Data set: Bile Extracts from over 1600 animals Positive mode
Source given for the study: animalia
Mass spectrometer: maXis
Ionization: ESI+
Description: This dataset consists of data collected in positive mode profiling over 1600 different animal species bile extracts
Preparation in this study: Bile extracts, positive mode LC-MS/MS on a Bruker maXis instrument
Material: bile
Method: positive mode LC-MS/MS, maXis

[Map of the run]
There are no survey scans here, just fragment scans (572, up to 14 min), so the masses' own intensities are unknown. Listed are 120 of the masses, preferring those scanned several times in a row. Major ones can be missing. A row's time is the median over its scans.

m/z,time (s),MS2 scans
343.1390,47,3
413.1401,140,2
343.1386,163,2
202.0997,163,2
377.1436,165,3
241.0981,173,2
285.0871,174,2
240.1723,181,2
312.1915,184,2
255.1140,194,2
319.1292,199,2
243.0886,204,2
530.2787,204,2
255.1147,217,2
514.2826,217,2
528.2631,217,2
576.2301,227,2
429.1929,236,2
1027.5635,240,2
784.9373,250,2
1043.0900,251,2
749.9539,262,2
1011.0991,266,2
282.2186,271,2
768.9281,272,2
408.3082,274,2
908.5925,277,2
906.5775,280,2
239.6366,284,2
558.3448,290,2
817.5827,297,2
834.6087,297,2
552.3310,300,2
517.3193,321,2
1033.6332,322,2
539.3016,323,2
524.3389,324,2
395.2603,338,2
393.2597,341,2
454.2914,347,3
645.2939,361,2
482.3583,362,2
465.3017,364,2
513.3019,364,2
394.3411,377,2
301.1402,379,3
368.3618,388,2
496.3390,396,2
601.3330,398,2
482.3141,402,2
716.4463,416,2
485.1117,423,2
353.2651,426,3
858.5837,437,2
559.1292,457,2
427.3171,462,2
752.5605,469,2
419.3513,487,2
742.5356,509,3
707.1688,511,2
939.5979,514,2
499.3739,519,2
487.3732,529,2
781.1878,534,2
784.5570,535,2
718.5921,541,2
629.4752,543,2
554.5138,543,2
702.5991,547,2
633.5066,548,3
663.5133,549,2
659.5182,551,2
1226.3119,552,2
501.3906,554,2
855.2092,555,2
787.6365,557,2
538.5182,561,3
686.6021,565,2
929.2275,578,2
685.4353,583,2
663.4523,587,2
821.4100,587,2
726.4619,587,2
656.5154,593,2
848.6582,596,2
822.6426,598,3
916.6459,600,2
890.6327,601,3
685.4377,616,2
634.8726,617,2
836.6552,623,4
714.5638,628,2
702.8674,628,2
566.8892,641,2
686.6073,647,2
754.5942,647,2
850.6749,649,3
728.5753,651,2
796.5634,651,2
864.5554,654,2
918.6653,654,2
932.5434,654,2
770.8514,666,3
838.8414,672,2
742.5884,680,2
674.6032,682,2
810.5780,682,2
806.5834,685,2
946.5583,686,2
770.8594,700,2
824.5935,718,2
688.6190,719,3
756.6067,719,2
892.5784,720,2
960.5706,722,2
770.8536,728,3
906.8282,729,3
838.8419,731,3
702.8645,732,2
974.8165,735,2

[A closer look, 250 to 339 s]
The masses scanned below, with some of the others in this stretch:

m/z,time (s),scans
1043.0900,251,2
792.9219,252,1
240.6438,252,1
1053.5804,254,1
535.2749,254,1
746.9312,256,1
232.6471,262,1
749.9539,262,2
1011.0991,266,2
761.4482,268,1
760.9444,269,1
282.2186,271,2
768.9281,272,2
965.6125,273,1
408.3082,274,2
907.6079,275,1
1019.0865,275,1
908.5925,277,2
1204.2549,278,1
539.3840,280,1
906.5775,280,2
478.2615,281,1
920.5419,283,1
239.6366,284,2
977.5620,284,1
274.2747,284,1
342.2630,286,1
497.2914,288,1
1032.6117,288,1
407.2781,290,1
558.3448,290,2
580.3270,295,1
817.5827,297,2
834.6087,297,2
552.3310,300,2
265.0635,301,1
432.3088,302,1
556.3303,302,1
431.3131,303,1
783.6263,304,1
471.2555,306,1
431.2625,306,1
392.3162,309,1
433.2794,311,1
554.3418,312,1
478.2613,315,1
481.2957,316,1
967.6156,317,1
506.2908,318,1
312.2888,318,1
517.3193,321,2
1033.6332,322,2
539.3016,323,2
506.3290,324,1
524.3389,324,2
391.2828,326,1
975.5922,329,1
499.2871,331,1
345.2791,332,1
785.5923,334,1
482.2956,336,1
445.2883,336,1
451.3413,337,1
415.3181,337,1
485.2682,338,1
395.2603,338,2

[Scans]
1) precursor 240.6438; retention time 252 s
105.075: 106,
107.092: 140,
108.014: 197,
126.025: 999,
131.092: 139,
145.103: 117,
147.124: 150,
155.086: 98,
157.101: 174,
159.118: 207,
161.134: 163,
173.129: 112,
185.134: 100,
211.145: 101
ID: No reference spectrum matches. No confident formula.

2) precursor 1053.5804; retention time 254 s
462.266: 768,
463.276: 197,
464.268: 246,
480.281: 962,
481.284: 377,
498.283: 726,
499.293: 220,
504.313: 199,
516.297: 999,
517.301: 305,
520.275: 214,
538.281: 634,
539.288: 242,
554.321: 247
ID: Ion formula C52H90N2NaO14S2+; adduct and structure open. Estimated probability 1.00. Class: Steroids and steroid derivatives.

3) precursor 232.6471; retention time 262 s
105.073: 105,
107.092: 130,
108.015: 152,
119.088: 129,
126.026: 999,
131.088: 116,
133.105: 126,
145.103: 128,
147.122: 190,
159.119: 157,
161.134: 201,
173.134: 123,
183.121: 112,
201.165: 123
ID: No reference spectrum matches. No confident formula.

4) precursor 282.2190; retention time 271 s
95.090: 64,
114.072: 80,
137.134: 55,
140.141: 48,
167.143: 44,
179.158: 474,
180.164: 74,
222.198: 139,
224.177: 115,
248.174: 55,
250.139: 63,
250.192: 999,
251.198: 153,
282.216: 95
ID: Ion formula probably C15H28N3O2+. A better scan would help confirm this. Estimated probability 0.68.
Assigned peaks: 137.134 C10H17+ | 167.143 C11H19O+ | 222.198 C13H24N3+ (loss of C2H4O2) | 224.177 C12H22N3O+ (loss of C3H6O) | 250.192 C14H24N3O+ (loss of CH4O)

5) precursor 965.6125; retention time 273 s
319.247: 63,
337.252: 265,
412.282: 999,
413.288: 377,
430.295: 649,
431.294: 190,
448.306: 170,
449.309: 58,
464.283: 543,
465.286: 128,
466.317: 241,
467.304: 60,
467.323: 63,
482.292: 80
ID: Ion formula probably C53H86N2NaO12+. This ion alone may not settle the call. Estimated probability 0.50.

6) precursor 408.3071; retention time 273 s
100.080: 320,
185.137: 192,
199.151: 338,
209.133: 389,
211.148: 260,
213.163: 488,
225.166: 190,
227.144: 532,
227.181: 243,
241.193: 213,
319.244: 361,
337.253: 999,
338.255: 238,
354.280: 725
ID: C24H42NO4+; most likely C24H41NO4 as [M+H]+. No structure assigned. Estimated probability 0.70. Class: Steroids and steroid derivatives. A better scan would help confirm this.
Candidates for C24H41NO4 [M+H]+, with the chance of each: CC(CCC(N)=O)C1CCC2C3C(O)CC4CC(O)CCC4(C)C3CC(O)C12C (33%) | CC(CCC(=O)O)C1CCC2C3C(O)CC4CC(N)CCC4(C)C3CC(O)C12C (7%) | none of these (60%)
Assigned peaks: 199.151 C15H19+ | 209.133 C16H17+ | 211.148 C16H19+ | 213.163 C16H21+ | 319.244 C24H31+ | 337.253 C24H33O+ | 354.280 C24H36NO+ (loss of 3 H2O)

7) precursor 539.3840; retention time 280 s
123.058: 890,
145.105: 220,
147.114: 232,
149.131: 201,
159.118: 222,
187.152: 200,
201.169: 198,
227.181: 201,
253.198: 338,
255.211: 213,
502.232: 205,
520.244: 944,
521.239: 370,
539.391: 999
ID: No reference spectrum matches. No confident formula. Low-mass fragments fit 159.118 C12H15+.

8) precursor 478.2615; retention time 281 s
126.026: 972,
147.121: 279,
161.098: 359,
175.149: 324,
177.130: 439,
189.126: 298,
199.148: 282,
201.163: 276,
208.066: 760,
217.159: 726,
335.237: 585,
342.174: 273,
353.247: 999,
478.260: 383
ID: C26H40NO5S+; most likely C26H39NO5S as [M+H]+. No structure assigned. Estimated probability 0.90. Class: Steroids and steroid derivatives.
Candidates, with the chance of each: CC(CCC(=O)NCCS(=O)(=O)O)C1CCC2C3C=CC4=CC(=O)CCC4(C)C3CCC12C as [M+H]+ (in silico) (17%) | CC(CCC(=O)NCCS(=O)(=O)O)C1CCC2C3C(O)CC4=CC(=O)CCC4(C)C3CCC12C as [M+H-H2O]+ (6%) | none of these (77%)
Assigned peaks: 147.121 C8H19S+ | 161.098 C11H13O+ | 175.149 C13H19+ | 177.130 C12H17O+ | 199.148 C15H19+ | 208.066 C7H14NO4S+ | 217.159 C15H21O+ | 335.237 C24H31O+ | 353.247 C24H33O2+ | 478.260 C26H40NO5S+ (precursor)

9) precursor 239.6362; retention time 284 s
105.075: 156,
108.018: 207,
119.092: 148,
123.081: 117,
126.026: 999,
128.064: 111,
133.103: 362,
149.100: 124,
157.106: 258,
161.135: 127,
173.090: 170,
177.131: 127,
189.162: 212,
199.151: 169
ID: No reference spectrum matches. No confident formula.

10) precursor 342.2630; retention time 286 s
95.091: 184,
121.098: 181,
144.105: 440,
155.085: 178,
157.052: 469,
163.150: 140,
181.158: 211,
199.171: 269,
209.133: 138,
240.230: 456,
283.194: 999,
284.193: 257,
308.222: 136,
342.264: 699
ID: Ion formula probably C19H36NO4+. Estimated probability 0.76. Class: Fatty Acyls.
Assigned peaks: 155.085 C12H11+ | 157.052 C7H9O4+ | 163.150 C12H19+ | 181.158 C12H21O+ | 199.171 C12H23O2+ | 283.194 C16H27O4+ (loss of C3H9N) | 308.222 C18H30NO3+ | 342.264 C19H36NO4+ (precursor)

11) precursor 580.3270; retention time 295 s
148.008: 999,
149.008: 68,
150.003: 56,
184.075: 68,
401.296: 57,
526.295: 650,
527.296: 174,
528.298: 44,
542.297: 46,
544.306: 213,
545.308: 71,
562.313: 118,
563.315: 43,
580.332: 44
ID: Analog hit: (((3a,7a,14a)-3,7,14-trihydroxy-24-oxocholan-24-yl)amino)ethanesulfonic acid | CC(CCC(=O)NCCS(=O)(=O)O)C1CCC2(O)C3C(O)CC4CC(O)CCC4(C)C3CCC12C | [M+Na]+ | delta +42.0470 | +C3H6. So [M+Na]+ of C29H51NO7S. The scaffold is a hypothesis.
Assigned peaks: 148.008 C4H6NO3S+ | 580.332 C29H51NNaO7S+ (precursor)

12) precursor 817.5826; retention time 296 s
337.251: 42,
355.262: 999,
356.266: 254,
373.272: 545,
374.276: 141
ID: Ion formula C48H81O10+; adduct and structure open. A better scan would help confirm this.

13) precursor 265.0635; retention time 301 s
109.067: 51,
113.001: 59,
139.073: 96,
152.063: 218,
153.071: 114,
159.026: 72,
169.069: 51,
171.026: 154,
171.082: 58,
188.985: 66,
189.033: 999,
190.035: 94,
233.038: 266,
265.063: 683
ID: Tentatively methyl diphenyl phosphate, COP(=O)(Oc1ccccc1)Oc1ccccc1 (C13H13O4P, [M+H]+). Estimated probability 0.66.
Candidates for C13H13O4P [M+H]+, with the chance of each: methyl diphenyl phosphate, COP(=O)(Oc1ccccc1)Oc1ccccc1 (66%) | none of these (34%)
Assigned peaks: 113.001 CH6O4P+ | 153.071 C12H9+ | 171.082 C12H11O+ (loss of CH3O3P) | 189.033 C7H10O4P+ (loss of C6H4) | 233.038 C12H10O3P+ (loss of CH4O) | 265.063 C13H14O4P+ (precursor)

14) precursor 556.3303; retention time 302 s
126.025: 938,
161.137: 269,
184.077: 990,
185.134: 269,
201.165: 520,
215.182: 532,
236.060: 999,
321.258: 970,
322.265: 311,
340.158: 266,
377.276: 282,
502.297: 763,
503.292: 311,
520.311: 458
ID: Level 4: C29H50NO7S+.
Assigned peaks: 161.137 C9H21S+ | 184.077 C12H10NO+ | 185.134 C14H17+ | 201.165 C15H21+ | 215.182 C16H23+ | 236.060 C8H14NO5S+ | 340.158 C17H26NO4S+ | 377.276 C20H41O4S+ | 520.311 C29H46NO5S+ (loss of 2 H2O)

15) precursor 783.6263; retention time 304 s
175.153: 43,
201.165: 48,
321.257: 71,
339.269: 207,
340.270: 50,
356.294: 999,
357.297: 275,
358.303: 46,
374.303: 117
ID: Ion formula C48H83N2O6+; adduct and structure open. Estimated probability 0.94. Class: Steroids and steroid derivatives.
Candidates for C24H41NO3 [2M+H]+, with the chance of each: CC(CCC(N)=O)C1CCC2C3CC(O)C4CC(O)CCC4(C)C3CCC12C (in silico) (17%) | CC(CCC(N)=O)C1CCC2C3C(O)CC4CC(O)CCC4(C)C3CCC12C (14%) | none of these (69%)
Assigned peaks: 201.165 C15H21+

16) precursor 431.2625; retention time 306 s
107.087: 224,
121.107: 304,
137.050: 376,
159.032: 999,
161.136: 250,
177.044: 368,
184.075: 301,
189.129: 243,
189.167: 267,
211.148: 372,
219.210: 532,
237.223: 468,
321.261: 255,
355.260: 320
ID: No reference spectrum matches. No confident formula. Low-mass fragments fit 107.087 C8H11+.

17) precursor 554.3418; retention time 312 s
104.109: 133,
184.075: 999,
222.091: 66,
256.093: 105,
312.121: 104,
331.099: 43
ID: C26H53NO9P+; most likely C26H52NO9P as [M+H]+. No structure assigned. Estimated probability 0.97. Class: Glycerophospholipids.
Candidates for C26H52NO9P [M+H]+, with the chance of each: CC(=O)OC(COCCCCCCCCCCCCCCCC(=O)O)COP(=O)([O-])OCC[N+](C)(C)C (24%) | CCCCCCCCC1OC1CCCCCCCC(=O)OCC(COP(=O)([O-])OCC[N+](C)(C)C)OO (in silico) (5%) | none of these (71%)
Assigned peaks: 184.075 C5H15NO4P+ | 312.121 C11H23NO7P+

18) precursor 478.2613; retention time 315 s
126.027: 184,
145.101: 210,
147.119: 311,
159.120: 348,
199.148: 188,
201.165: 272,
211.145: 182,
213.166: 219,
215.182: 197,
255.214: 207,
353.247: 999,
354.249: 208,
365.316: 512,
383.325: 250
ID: C26H40NO5S+; most likely C26H39NO5S as [M+H]+. No structure assigned. A better scan would help confirm this. Estimated probability 0.71.
Assigned peaks: 145.101 C11H13+ | 147.119 C11H15+ | 159.120 C9H19S+ | 199.148 C15H19+ | 201.165 C15H21+ | 213.166 C16H21+ | 353.247 C24H33O2+

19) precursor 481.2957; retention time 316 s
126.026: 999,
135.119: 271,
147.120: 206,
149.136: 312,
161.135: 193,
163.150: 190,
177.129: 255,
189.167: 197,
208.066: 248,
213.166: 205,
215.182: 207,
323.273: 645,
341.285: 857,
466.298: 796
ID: C27H45O5S+; most likely C27H48O7S as [M+H-2H2O]+. No structure assigned. Estimated probability 0.75. Class: Steroids and steroid derivatives. A better scan would help confirm this.
Assigned peaks: 135.119 C10H15+ | 161.135 C12H17+ | 163.150 C12H19+ | 177.129 C12H17O+ | 189.167 C11H25S+ | 213.166 C16H21+ | 215.182 C16H23+ | 323.273 C24H35+ | 341.285 C24H37O+

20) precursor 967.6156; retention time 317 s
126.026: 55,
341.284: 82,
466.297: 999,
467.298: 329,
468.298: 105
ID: Ion formula C52H91N2O10S2+; adduct and structure open. Estimated probability 0.95. Class: Steroids and steroid derivatives.
Assigned peaks: 466.297 C29H40NO4+

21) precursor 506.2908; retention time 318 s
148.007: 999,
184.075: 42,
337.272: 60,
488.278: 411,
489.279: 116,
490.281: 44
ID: Tentatively Taurolithocholic acid, CC(CCC(=O)NCCS(=O)(=O)O)C1CCC2C3CCC4CC(O)CCC4(C)C3CCC12C or a related isomer (C26H45NO5S, [M+Na]+). A better scan would help confirm this. Estimated probability 0.55.
Assigned peaks: 148.007 C4H6NO3S+ | 337.272 C19H38NaO3+

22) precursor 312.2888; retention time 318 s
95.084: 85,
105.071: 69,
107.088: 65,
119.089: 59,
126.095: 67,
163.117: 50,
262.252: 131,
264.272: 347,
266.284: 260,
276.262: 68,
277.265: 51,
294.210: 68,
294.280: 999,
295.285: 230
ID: C19H38NO2+; most likely C19H37NO2 as [M+H]+. No structure assigned. Estimated probability 0.82.
Assigned peaks: 105.071 C8H9+ | 264.272 C18H34N+ (loss of CH4O2) | 266.284 C18H36N+ (loss of CH2O2) | 294.280 C19H36NO+ (loss of H2O)

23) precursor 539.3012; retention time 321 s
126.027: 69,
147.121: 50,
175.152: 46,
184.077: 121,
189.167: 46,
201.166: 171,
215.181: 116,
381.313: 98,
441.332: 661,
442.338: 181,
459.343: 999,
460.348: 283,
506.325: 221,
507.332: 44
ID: C27H48NaO7S+; most likely C27H48O7S as [M+Na]+. No structure assigned. Estimated probability 0.79. Class: Steroids and steroid derivatives.
Assigned peaks: 147.121 C8H19S+ | 175.152 C10H23S+ | 189.167 C11H25S+ | 201.166 C15H21+ | 215.181 C16H23+ | 381.313 C25H42NaO+ | 459.343 C27H48NaO4+ (loss of SO3) | 507.332 C27H48NaO7+ (loss of S)

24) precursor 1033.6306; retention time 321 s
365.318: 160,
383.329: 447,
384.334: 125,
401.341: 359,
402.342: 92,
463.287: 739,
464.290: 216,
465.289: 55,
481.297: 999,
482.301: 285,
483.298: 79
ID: Ion formula probably C54H97O14S2+. Estimated probability 0.83. Class: Steroids and steroid derivatives.
Assigned peaks: 401.341 C27H45O2+

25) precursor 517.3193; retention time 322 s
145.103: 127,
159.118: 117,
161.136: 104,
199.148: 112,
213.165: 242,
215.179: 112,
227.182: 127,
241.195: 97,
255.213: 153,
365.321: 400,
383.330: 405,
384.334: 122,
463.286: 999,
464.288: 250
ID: Comes out with scan 23, and together they fit one molecule, C27H48O7S, as [M+Na]+ there and [M+H]+ here. The ion is then C27H49O7S+.
Assigned peaks: 145.103 C11H13+ | 159.118 C12H15+ | 161.136 C9H21S+ | 199.148 C15H19+ | 213.165 C16H21+ | 215.179 C16H23+ | 227.182 C17H23+ | 241.195 C18H25+ | 255.213 C19H27+ | 463.286 C27H43O4S+ (loss of 3 H2O)

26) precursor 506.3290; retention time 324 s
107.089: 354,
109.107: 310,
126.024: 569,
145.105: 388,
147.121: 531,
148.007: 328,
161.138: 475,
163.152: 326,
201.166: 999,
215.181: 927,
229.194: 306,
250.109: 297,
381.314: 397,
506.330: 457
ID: C29H48NO4S+; most likely C29H51NO6S as [M+H-2H2O]+. No structure assigned. Estimated probability 0.91. Class: Steroids and steroid derivatives.
Candidates for C29H51NO6S [M+H-2H2O]+, with the chance of each: 3alpha,7alpha-dihydroxy-5beta-cholestan-26-oyl taurine, CC(CCCC(C)C1CCC2C3C(O)CC4CC(O)CCC4(C)C3CCC12C)C(=O)NCCS(=O)(=O)O (48%) | none of these (52%)
Assigned peaks: 145.105 C8H17S+ | 147.121 C8H19S+ | 148.007 C4H6NO3S+ | 161.138 C9H21S+ | 201.166 C15H21+ | 215.181 C16H23+ | 250.109 C13H16NO4+ | 506.330 C29H48NO4S+ (precursor)

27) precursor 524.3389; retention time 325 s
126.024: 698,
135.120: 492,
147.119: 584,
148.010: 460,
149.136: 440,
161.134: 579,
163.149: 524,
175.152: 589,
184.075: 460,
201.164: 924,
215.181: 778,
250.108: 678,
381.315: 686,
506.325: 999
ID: Elutes with scan 26, and the two masses fit one molecule, C29H51NO6S, as [M+H-2H2O]+ there and [M+H-H2O]+ here. Without that clue: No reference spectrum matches. No confident formula. Low-mass fragments fit 161.134 C12H17+, 147.119 C11H15+.

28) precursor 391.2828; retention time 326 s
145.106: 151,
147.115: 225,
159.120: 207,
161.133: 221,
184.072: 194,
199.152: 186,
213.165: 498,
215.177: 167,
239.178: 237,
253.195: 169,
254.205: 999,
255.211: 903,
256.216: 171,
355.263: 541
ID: Tentatively 12-Ketolithocholic acid, CC(CCC(=O)O)C1CCC2C3CCC4CC(O)CCC4(C)C3CC(=O)C12C (C24H38O4, [M+H]+). Estimated probability 0.68. Class: Steroids and steroid derivatives. A better scan would help confirm this.
Candidates for C24H38O4 [M+H]+, with the chance of each: 12-Ketolithocholic acid, CC(CCC(=O)O)C1CCC2C3CCC4CC(O)CCC4(C)C3CC(=O)C12C (68%) | 7beta-Hydroxy-12-oxo-5beta-cholan-24-oic Acid, CC(CCC(=O)O)C1CCC2C3C(O)CC4CCCCC4(C)C3CC(=O)C12C (8%) | 3a,7k-chenodeoxy-cholic-acid, CC(CCC(=O)O)C1CCC2C3C(=O)CC4CC(O)CCC4(C)C3CCC12C (3%) | none of these (21%)
Assigned peaks: 161.133 C12H17+ | 213.165 C16H21+ | 255.211 C19H27+ | 355.263 C24H35O2+ (loss of 2 H2O)

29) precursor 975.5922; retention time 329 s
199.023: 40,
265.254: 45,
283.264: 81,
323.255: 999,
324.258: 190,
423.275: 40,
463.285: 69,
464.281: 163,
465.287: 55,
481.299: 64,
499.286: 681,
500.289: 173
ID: Ion formula probably C44H94N2NaO15P2+. This ion alone may not settle the call. Estimated probability 0.50.
Assigned peaks: 283.264 C18H35O2+

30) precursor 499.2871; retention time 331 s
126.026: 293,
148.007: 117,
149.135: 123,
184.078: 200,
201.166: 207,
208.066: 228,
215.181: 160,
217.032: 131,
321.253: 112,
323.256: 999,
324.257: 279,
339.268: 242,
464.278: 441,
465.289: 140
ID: Ion formula probably C24H44NaO9+. A better scan would help confirm this. Estimated probability 0.81.
Assigned peaks: 149.135 C11H17+ | 201.166 C15H21+ | 215.181 C16H23+ | 217.032 C6H10NaO7+ | 323.256 C18H36NaO3+

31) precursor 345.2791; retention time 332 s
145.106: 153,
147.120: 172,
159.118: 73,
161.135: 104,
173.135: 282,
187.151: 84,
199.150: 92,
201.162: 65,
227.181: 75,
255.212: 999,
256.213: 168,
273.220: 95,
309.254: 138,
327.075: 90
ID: Ion formula probably C23H37O2+. A better scan would help confirm this. Estimated probability 0.83.
Assigned peaks: 159.118 C12H15+ | 173.135 C13H17+ | 187.151 C14H19+ | 199.150 C15H19+ | 227.181 C17H23+ | 255.212 C19H27+ (loss of C4H10O2)

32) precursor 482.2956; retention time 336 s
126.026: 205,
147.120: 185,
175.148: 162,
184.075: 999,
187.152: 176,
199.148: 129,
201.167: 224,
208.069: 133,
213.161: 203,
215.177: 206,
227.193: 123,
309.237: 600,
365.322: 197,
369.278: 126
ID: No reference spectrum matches. No confident formula.

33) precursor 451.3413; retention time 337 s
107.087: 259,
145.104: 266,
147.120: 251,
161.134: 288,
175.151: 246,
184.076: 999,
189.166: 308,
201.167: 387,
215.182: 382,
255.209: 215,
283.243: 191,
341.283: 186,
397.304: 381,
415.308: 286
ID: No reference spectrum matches. No confident formula. Low-mass fragments fit 161.134 C12H17+, 107.087 C8H11+.

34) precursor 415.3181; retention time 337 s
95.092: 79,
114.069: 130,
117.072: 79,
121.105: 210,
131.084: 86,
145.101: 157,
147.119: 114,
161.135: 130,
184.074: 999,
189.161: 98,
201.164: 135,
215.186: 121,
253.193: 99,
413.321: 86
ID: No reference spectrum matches. No confident formula. Low-mass fragments fit 117.072 C9H9+.

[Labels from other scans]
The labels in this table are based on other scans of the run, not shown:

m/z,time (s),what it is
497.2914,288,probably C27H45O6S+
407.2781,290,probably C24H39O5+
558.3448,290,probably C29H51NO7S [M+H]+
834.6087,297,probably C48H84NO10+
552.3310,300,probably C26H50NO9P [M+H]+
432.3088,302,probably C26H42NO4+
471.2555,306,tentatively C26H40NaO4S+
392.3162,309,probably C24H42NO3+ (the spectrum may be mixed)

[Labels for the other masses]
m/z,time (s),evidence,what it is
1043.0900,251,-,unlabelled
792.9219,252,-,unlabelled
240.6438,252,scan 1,unlabelled
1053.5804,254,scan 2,C52H90N2NaO14S2+
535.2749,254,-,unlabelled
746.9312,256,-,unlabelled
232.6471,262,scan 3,unlabelled
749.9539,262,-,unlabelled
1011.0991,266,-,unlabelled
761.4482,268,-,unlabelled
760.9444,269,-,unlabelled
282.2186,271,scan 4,tentatively C15H28N3O2+
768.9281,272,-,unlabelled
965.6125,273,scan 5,tentatively C53H86N2NaO12+
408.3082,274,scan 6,probably C24H41NO4 [M+H]+
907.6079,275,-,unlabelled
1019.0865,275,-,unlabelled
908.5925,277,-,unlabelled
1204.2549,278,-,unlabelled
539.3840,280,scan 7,unlabelled
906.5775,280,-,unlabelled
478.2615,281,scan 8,probably C26H39NO5S [M+H]+
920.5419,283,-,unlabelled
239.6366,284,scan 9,unlabelled
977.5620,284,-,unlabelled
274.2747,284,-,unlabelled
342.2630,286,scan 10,tentatively C19H36NO4+
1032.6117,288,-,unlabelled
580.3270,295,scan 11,probably C29H51NO7S [M+Na]+
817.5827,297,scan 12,probably C48H81O10+
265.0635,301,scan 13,"tentatively methyl diphenyl phosphate, C13H13O4P [M+H]+, usually a lab contaminant"
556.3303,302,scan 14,C29H50NO7S+
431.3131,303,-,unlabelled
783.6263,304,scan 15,C48H83N2O6+
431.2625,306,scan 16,unlabelled
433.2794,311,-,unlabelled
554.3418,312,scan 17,probably C26H52NO9P [M+H]+
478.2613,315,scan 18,probably C26H39NO5S [M+H]+
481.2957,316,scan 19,probably C27H48O7S [M+H-2H2O]+
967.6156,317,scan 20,C52H91N2O10S2+
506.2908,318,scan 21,"tentatively Taurolithocholic acid or an isomer, C26H45NO5S [M+Na]+"
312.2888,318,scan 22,probably C19H37NO2 [M+H]+
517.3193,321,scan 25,probably C27H48O7S [M+H]+
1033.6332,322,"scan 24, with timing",probably [2M+H]+ of the molecule that gives 517.3193 (C27H48O7S)
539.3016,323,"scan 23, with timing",probably [M+Na]+ of the molecule that gives 517.3193 (C27H48O7S)
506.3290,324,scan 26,probably C29H51NO6S [M+H-2H2O]+
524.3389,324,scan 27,unlabelled
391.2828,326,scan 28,"tentatively 12-Ketolithocholic acid, C24H38O4 [M+H]+"
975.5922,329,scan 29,tentatively C44H94N2NaO15P2+
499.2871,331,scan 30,tentatively C24H44NaO9+
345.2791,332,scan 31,tentatively C23H37O2+
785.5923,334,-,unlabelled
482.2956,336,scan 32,unlabelled
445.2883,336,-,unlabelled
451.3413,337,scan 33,unlabelled
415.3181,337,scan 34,unlabelled
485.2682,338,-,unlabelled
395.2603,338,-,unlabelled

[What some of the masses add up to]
- At 321 s, 3 masses probably come from one molecule, C27H48O7S: 517.3193 [M+H]+, 539.3016 [M+Na]+ and 1033.6332 [2M+H]+.